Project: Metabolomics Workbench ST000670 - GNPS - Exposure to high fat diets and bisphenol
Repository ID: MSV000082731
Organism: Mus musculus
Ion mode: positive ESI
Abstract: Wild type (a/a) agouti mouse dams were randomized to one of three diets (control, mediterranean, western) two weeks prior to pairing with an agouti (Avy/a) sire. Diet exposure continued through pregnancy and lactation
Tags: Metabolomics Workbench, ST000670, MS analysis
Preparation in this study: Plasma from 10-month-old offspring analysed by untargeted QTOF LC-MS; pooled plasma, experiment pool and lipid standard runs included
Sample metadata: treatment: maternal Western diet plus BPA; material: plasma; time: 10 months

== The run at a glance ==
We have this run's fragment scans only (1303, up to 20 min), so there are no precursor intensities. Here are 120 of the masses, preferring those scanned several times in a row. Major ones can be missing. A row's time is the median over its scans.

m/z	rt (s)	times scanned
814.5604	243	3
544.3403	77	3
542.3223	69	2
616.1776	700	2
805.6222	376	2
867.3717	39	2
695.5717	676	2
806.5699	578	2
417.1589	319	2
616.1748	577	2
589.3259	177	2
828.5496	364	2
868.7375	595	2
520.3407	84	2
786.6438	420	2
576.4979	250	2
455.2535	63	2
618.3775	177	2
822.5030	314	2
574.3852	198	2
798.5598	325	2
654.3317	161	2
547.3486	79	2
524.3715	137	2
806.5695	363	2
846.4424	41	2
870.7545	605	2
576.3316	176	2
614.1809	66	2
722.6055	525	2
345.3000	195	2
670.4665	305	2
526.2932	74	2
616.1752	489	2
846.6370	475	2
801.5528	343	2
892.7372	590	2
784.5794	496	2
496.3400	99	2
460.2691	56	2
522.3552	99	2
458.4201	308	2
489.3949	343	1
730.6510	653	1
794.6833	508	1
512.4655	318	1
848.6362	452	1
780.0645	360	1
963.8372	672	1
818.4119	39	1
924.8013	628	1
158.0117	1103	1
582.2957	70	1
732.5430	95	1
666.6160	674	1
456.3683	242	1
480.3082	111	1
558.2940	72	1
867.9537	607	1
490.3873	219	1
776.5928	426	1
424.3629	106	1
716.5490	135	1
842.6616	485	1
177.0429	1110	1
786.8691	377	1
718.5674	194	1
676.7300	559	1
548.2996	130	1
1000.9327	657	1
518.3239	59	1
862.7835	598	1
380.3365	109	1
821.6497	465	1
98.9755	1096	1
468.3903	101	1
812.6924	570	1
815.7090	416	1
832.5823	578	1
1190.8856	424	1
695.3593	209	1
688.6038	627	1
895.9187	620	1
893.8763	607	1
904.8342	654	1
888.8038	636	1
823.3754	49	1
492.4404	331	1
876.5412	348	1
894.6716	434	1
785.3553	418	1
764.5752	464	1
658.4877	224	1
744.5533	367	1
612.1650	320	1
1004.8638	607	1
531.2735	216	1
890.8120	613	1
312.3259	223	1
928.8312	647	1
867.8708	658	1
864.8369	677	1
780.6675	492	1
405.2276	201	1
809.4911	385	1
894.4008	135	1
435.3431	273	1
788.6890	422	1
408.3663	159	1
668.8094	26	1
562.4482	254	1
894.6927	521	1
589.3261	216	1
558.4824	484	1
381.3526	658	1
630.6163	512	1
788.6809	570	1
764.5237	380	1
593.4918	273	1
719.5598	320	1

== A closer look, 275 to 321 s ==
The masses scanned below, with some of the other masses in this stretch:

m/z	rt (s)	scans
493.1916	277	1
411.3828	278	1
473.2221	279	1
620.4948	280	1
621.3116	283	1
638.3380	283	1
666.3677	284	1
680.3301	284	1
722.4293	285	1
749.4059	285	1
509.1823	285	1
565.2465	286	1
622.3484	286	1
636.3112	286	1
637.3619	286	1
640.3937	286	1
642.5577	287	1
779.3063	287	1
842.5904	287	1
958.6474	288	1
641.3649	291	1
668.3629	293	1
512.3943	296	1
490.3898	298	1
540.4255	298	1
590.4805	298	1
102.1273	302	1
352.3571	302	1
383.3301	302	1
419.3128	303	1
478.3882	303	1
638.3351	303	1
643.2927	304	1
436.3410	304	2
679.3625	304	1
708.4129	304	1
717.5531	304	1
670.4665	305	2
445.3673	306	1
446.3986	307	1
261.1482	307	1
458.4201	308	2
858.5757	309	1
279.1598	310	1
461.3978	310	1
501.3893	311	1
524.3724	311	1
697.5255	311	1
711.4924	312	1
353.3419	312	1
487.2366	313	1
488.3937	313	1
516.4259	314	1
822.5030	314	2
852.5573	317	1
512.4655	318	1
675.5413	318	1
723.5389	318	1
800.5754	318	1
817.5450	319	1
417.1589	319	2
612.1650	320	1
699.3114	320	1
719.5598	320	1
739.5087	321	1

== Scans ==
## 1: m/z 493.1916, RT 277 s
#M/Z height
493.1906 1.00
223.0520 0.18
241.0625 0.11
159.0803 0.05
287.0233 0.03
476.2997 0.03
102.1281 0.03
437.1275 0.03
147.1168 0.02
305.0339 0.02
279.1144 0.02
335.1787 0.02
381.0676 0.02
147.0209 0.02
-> Ion C25H35O6P2+, likely [M+H]+ of C25H34O6P2; structure open.
Peaks:
- m/z 147.0209 C5H8O3P+
- m/z 147.1168 C11H15+
- m/z 159.0803 C11H11O+
- m/z 223.0520 C11H12O3P+
- m/z 287.0233 C11H13O5P2+
- m/z 305.0339 C11H15O6P2+
- m/z 335.1787 C19H28O3P+
- m/z 381.0676 C17H19O6P2+
- m/z 437.1275 C21H27O6P2+
- m/z 493.1906 C25H35O6P2+ (precursor)
Candidates for C25H34O6P2 [M+H]+, with the chance of each:
- 23% CC(C)(C)c1ccccc1OP1OCC2(CO1)COP(Oc1ccccc1C(C)(C)C)OC2
- 13% CC(C)(C)c1ccc(OP2OCC3(COP(Oc4ccccc4)OC3)CO2)c(C(C)(C)C)c1 (in silico)
- 64% other

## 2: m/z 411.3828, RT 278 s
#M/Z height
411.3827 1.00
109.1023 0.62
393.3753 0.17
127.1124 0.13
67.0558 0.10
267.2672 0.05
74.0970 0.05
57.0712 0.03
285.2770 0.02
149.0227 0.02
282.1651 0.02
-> The ion is C26H51O3+. Likely class: Fatty Acyls.
Peaks:
- m/z 109.1023 C8H13+
- m/z 127.1124 C8H15O+
- m/z 267.2672 C18H35O+
- m/z 393.3753 C26H49O2+
- m/z 411.3827 C26H51O3+ (precursor)

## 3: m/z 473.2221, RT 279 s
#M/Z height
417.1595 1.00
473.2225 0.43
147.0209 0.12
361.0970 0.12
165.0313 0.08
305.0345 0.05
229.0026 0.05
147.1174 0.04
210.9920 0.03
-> Precursor loses C4H8 to 417.1595. Tentative formulas, best first: C23H39O6P2+ 0.19. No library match.

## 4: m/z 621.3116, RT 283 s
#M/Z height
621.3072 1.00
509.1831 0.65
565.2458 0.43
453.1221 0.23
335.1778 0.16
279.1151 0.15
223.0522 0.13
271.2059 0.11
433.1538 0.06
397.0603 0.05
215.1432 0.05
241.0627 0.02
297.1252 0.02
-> Ion C33H51O7P2+, likely [M+H]+ of C33H50O7P2; structure open.
Peaks:
- m/z 215.1432 C15H19O+
- m/z 223.0522 C11H12O3P+
- m/z 271.2059 C19H27O+
- m/z 397.0603 C17H19O7P2+
- m/z 433.1538 C19H31O7P2+
- m/z 453.1221 C21H27O7P2+
- m/z 509.1831 C25H35O7P2+
- m/z 565.2458 C29H43O7P2+
- m/z 621.3072 C33H51O7P2+ (precursor)

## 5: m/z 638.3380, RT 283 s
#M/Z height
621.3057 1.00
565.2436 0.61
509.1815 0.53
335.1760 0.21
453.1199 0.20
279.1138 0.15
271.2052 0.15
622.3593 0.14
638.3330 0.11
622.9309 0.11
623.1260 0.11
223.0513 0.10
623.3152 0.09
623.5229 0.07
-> Comes out with scan 4, and the two masses fit one molecule, C33H50O7P2, as [M+H]+ there and [M+NH4]+ here. So this ion is probably C33H54NO7P2+.

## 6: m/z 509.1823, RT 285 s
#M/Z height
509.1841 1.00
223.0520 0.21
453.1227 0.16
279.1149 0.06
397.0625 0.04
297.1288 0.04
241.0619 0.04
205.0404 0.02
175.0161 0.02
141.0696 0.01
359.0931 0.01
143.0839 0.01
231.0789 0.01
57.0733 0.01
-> Reads as metal adduct ion.

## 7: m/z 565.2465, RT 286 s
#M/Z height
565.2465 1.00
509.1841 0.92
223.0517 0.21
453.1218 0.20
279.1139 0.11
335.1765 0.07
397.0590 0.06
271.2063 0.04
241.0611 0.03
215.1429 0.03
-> Best ion formula, uncertain: C29H43O7P2+.
Peaks:
- m/z 223.0517 C11H12O3P+
- m/z 271.2063 C19H27O+
- m/z 397.0590 C17H19O7P2+
- m/z 453.1218 C21H27O7P2+
- m/z 509.1841 C25H35O7P2+
- m/z 565.2465 C29H43O7P2+ (precursor)

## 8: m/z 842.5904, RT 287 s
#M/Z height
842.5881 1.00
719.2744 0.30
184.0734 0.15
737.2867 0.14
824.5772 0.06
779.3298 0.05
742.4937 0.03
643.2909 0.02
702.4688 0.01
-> Best ion formula, uncertain: C46H85NO10P+.

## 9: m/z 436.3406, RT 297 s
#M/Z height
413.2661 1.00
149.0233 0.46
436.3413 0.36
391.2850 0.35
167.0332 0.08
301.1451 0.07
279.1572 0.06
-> The ion is C26H46NO4+. A better scan would help confirm this.

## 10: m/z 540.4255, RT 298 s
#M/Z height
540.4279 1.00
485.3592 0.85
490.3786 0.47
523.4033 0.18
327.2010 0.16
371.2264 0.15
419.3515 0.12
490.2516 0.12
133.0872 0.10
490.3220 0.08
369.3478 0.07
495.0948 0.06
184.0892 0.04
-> Best ion formula, uncertain: C31H58NO6+.

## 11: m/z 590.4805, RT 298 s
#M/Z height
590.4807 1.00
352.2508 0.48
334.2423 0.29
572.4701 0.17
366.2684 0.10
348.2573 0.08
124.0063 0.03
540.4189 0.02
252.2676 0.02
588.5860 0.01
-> The ion is C33H68NO5S+.
Peaks:
- m/z 124.0063 C2H6NO3S+
- m/z 334.2423 C17H36NO3S+
- m/z 348.2573 C18H38NO3S+
- m/z 352.2508 C17H38NO4S+
- m/z 366.2684 C18H40NO4S+
- m/z 572.4701 C33H66NO4S+
- m/z 590.4807 C33H68NO5S+ (precursor)

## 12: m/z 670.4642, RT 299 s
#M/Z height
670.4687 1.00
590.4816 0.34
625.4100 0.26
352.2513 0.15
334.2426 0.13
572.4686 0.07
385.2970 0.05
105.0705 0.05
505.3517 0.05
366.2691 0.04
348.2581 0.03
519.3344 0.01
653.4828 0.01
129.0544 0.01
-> Precursor loses C2H7N to 625.4100. Low-mass fragments fit 105.0705 C8H9+. No confident formula. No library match.

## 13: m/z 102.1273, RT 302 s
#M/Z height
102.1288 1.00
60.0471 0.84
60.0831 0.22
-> Best ion formula, uncertain: C6H16N+.

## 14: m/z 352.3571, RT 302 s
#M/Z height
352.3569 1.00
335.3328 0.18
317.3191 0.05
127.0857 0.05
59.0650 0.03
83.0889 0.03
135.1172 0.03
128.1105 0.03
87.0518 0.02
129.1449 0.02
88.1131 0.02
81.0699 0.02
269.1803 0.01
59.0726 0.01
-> The ion is C23H46NO+.
Peaks:
- m/z 81.0699 C6H9+
- m/z 88.1131 C5H14N+
- m/z 135.1172 C10H15+
- m/z 317.3191 C23H41+
- m/z 335.3328 C23H43O+
- m/z 352.3569 C23H46NO+ (precursor)

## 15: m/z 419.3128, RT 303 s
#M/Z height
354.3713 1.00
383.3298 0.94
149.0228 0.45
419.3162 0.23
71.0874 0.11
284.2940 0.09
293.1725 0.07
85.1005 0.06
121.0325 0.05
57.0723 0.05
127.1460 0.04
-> The ion is C26H43O4+. A better scan would help confirm this. Some main peaks are unassigned, so the spectrum may be mixed.

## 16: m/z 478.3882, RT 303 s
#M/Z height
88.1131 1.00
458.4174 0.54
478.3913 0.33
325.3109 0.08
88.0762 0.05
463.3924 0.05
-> The ion is C29H52NO4+. A better scan would help confirm this.
Peaks:
- m/z 88.0762 C4H10NO+
- m/z 88.1131 C5H14N+
- m/z 325.3109 C21H41O2+
- m/z 478.3913 C29H52NO4+ (precursor)

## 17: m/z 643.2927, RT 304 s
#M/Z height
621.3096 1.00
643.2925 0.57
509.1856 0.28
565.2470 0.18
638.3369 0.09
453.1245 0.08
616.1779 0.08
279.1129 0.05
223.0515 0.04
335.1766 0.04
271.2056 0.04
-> Ion C33H50NaO7P2+, likely [M+Na]+ of C33H50O7P2; structure open.

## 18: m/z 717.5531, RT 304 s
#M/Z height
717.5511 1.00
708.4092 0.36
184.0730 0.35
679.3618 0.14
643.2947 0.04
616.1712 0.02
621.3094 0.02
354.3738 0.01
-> Best ion formula, uncertain: C39H78N2O7P+. A better scan would help confirm this.

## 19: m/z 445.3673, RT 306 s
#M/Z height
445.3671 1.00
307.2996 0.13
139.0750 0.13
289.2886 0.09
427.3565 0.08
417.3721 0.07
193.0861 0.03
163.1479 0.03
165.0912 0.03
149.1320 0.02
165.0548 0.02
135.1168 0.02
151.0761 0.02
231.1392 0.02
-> The ion is C29H49O3+.
Peaks:
- m/z 135.1168 C10H15+
- m/z 139.0750 C8H11O2+
- m/z 149.1320 C11H17+
- m/z 151.0761 C9H11O2+
- m/z 163.1479 C12H19+
- m/z 165.0548 C9H9O3+
- m/z 165.0912 C10H13O2+
- m/z 193.0861 C11H13O3+
- m/z 231.1392 C15H19O2+
- m/z 289.2886 C21H37+
- m/z 307.2996 C21H39O+
- m/z 417.3721 C28H49O2+
- m/z 427.3565 C29H47O2+
- m/z 445.3671 C29H49O3+ (precursor)

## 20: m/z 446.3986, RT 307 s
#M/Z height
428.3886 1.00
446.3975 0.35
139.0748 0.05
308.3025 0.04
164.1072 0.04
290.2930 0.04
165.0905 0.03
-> Best ion formula, uncertain: C29H52NO2+.
Peaks:
- m/z 139.0748 C8H11O2+
- m/z 428.3886 C29H50NO+
- m/z 446.3975 C29H52NO2+ (precursor)
Candidates for C29H51NO2 [M+H]+, with the chance of each:
- 10% Cc1c(C)c2c(c(C)c1NO)CCC(C)(CCCC(C)CCCC(C)CCCC(C)C)O2
- 4% Cc1c(N)c(C)c2c(c1CO)OC(C)(CCCC(C)CCCC(C)CCCC(C)C)CC2 (in silico)
- 86% other

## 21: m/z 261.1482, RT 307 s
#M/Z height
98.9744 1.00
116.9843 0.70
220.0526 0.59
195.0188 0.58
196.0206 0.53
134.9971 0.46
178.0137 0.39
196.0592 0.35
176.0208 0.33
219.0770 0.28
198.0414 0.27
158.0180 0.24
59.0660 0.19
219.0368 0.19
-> Best ion formula, uncertain: C16H21O3+. Another ion of the same compound would help confirm this. Some main peaks are unassigned, so the spectrum may be mixed.

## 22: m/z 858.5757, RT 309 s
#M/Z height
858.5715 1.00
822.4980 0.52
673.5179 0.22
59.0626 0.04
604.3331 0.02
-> Best ion formula, uncertain: C50H76N5O7+. Another ion of the same compound would help confirm this.

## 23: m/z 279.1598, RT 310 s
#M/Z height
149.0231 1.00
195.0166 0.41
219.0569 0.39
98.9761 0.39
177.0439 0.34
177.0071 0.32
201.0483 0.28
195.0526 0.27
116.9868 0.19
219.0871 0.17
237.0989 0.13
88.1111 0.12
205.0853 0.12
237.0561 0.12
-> Ion C16H23O4+, likely [M+H]+ of C16H22O4; structure open. Some main peaks are unassigned, so the spectrum may be mixed.

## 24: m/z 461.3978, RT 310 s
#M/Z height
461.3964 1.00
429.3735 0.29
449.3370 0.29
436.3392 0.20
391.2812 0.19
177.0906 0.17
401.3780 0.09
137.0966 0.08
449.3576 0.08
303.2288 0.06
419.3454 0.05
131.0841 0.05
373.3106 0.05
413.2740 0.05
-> Best ion formula, uncertain: C30H53O3+.

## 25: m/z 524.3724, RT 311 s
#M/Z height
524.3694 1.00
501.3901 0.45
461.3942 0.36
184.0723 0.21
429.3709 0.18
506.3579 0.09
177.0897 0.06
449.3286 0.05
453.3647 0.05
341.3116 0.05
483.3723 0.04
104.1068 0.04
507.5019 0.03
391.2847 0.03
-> Level 3: LPC 18:0 | C26H54NO7P | [M+H]+.
Peaks:
- m/z 104.1068 C5H14NO+
- m/z 184.0723 C5H15NO4P+
- m/z 391.2847 C24H39O4+
- m/z 506.3579 C26H53NO6P+
- m/z 524.3694 C26H55NO7P+ (precursor)

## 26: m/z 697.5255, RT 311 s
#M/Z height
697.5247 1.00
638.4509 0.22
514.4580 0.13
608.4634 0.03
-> Ion C37H75N2NaO6P+, likely [M+Na]+ of C37H75N2O6P; structure open.
Peaks:
- m/z 638.4509 C34H66NNaO6P+
- m/z 697.5247 C37H75N2NaO6P+ (precursor)

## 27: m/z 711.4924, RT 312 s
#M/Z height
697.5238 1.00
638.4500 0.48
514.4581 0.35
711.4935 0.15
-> Best ion formula, uncertain: C40H72O8P+. Another ion of the same compound would help confirm this. Some main peaks are unassigned, so the spectrum may be mixed.

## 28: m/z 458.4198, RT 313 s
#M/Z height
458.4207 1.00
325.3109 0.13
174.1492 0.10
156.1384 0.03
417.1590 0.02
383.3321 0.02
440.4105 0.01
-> Ion C27H56NO4+, likely [M+H]+ of C27H55NO4; structure open. Likely class: Fatty Acyls.
Peaks:
- m/z 156.1384 C9H18NO+
- m/z 174.1492 C9H20NO2+
- m/z 325.3109 C21H41O2+
- m/z 440.4105 C27H54NO3+
- m/z 458.4207 C27H56NO4+ (precursor)
Candidates for C27H55NO4 [M+H]+, with the chance of each:
- 10% CCCCCCCCCCCCCCCCCC(=O)OC(C)CN(CC(C)O)CC(C)O (in silico)
- 90% other

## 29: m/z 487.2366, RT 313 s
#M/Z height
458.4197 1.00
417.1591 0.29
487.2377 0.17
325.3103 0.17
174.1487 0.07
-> Best ion formula, uncertain: C24H41O6P2+. A better scan would help confirm this. Some main peaks are unassigned, so the spectrum may be mixed.

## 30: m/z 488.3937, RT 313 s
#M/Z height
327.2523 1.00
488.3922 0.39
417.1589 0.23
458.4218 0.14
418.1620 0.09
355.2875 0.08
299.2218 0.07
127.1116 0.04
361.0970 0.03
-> Best ion formula, uncertain: C27H54NO6+.
Peaks:
- m/z 127.1116 C8H15O+
- m/z 299.2218 C17H31O4+
- m/z 327.2523 C19H35O4+
- m/z 488.3922 C27H54NO6+ (precursor)

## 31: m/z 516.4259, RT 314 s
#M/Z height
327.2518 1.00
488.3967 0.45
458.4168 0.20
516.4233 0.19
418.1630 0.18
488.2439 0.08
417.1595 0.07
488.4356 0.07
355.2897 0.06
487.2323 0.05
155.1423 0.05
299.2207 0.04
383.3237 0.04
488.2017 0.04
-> Precursor loses C2H4 to 488.3967. Tentative formulas, best first: C29H58NO6+ 0.55. Under C29H58NO6+: peaks explained: 488.3967 C27H54NO6+, 327.2518 C19H35O4+, 299.2207 C17H31O4+, 155.1423 C10H19O+. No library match.

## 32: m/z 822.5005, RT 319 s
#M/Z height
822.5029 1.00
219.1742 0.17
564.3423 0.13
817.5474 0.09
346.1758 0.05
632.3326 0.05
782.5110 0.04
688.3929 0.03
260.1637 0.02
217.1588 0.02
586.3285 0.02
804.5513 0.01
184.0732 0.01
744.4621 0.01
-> Best ion formula, uncertain: C48H69N3NaO7+.
Peaks:
- m/z 217.1588 C15H21O+
- m/z 219.1742 C15H23O+
- m/z 822.5029 C48H69N3NaO7+ (precursor)
Candidates for C48H69N3O7 [M+Na]+, with the chance of each:
- 5% CC(C)(C)c1cc(Cn2c(=O)n(Cc3cc(C(C)(C)C)c(O)c(C(C)(C)C)c3)c(=O)n(C(O)c3cc(C(C)(C)C)c(O)c(C(C)(C)C)c3)c2=O)cc(C(C)(C)C)c1O (in silico)
- 5% CC(C)(C)c1cc(Cn2c(=O)n(Cc3cc(C(C)(C)C)c(O)c(C(C)(C)C)c3)c(=O)n(Cc3cc(C(C)(C)C)c(O)c(C(C)(C)CO)c3)c2=O)cc(C(C)(C)C)c1O (in silico)
- 3% CC(C)(C)c1cc(Cn2c(=O)n(Cc3cc(C(C)(C)C)c(O)c(C(C)(C)C)c3)c(=O)n(Cc3cc(C(C)(C)C)c(O)c(C(C)(C)C)c3O)c2=O)cc(C(C)(C)C)c1O (in silico)
- 87% other

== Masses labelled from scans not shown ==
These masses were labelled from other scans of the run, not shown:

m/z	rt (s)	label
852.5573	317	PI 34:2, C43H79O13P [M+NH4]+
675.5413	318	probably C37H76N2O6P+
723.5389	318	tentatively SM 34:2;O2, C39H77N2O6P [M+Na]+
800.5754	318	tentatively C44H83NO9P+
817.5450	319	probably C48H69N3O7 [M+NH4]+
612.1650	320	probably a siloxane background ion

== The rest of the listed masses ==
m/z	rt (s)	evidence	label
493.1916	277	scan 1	probably C25H34O6P2 [M+H]+
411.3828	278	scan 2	C26H51O3+
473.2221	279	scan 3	not assigned
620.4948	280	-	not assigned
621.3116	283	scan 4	probably C33H50O7P2 [M+H]+
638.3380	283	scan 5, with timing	probably [M+NH4]+ of the molecule that gives 621.3116 (C33H50O7P2)
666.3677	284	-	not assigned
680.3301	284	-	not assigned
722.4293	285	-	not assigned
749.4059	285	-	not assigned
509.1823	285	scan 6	probably a metal adduct ion
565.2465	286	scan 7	tentatively C29H43O7P2+
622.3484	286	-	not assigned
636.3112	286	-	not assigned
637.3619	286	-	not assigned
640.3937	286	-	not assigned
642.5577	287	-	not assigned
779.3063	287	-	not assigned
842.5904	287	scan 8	tentatively C46H85NO10P+
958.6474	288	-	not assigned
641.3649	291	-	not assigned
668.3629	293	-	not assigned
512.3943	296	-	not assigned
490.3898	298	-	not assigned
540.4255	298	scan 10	tentatively C31H58NO6+
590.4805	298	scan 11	C33H68NO5S+
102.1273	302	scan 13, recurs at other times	tentatively C6H16N+ (perhaps background, or a peak's tail)
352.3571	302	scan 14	C23H46NO+
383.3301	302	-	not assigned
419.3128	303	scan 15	probably C26H43O4+ (the spectrum may be mixed)
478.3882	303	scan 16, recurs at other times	probably C29H52NO4+ (perhaps background, or a peak's tail)
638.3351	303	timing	probably [M+NH4]+ of the molecule that gives 643.2927 (C33H50O7P2)
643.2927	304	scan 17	probably C33H50O7P2 [M+Na]+
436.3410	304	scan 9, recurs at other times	probably C26H46NO4+ (perhaps background, or a peak's tail)
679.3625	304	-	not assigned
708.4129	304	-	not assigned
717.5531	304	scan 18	tentatively C39H78N2O7P+
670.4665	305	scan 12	not assigned
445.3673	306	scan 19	C29H49O3+
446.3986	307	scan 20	tentatively C29H52NO2+
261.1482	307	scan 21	tentatively C16H21O3+ (the spectrum may be mixed)
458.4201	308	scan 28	probably C27H55NO4 [M+H]+
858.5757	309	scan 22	tentatively C50H76N5O7+
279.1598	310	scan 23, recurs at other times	probably C16H22O4 [M+H]+ (the spectrum may be mixed) (perhaps background, or a peak's tail)
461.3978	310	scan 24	tentatively C30H53O3+
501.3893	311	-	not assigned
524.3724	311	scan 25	LPC 18:0, C26H54NO7P [M+H]+
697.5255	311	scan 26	probably C37H75N2O6P [M+Na]+
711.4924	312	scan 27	tentatively C40H72O8P+ (the spectrum may be mixed)
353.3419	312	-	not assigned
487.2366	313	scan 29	tentatively C24H41O6P2+ (the spectrum may be mixed)
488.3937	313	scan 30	tentatively C27H54NO6+
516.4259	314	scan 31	not assigned
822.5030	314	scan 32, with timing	probably [M+Na]+ of the molecule that gives 817.5450 (C48H69N3O7)
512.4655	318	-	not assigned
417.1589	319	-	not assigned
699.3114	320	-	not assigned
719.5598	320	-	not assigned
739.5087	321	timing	probably [M+K]+ of the molecule that gives 723.5389 (tentatively SM 34:2;O2)

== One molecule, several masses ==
- At 283 s, 2 masses probably come from one molecule, C33H50O7P2: 621.3116 [M+H]+ and 638.3380 [M+NH4]+.
- At 304 s, 2 masses probably come from one molecule, C33H50O7P2: 643.2927 [M+Na]+ and 638.3351 [M+NH4]+.
- At 318 s, 2 masses probably come from one molecule, tentatively SM 34:2;O2 (C39H77N2O6P): 723.5389 [M+Na]+ and 739.5087 [M+K]+.
- At 319 s, 2 masses probably come from one molecule, C48H69N3O7: 817.5450 [M+NH4]+ and 822.5030 [M+Na]+.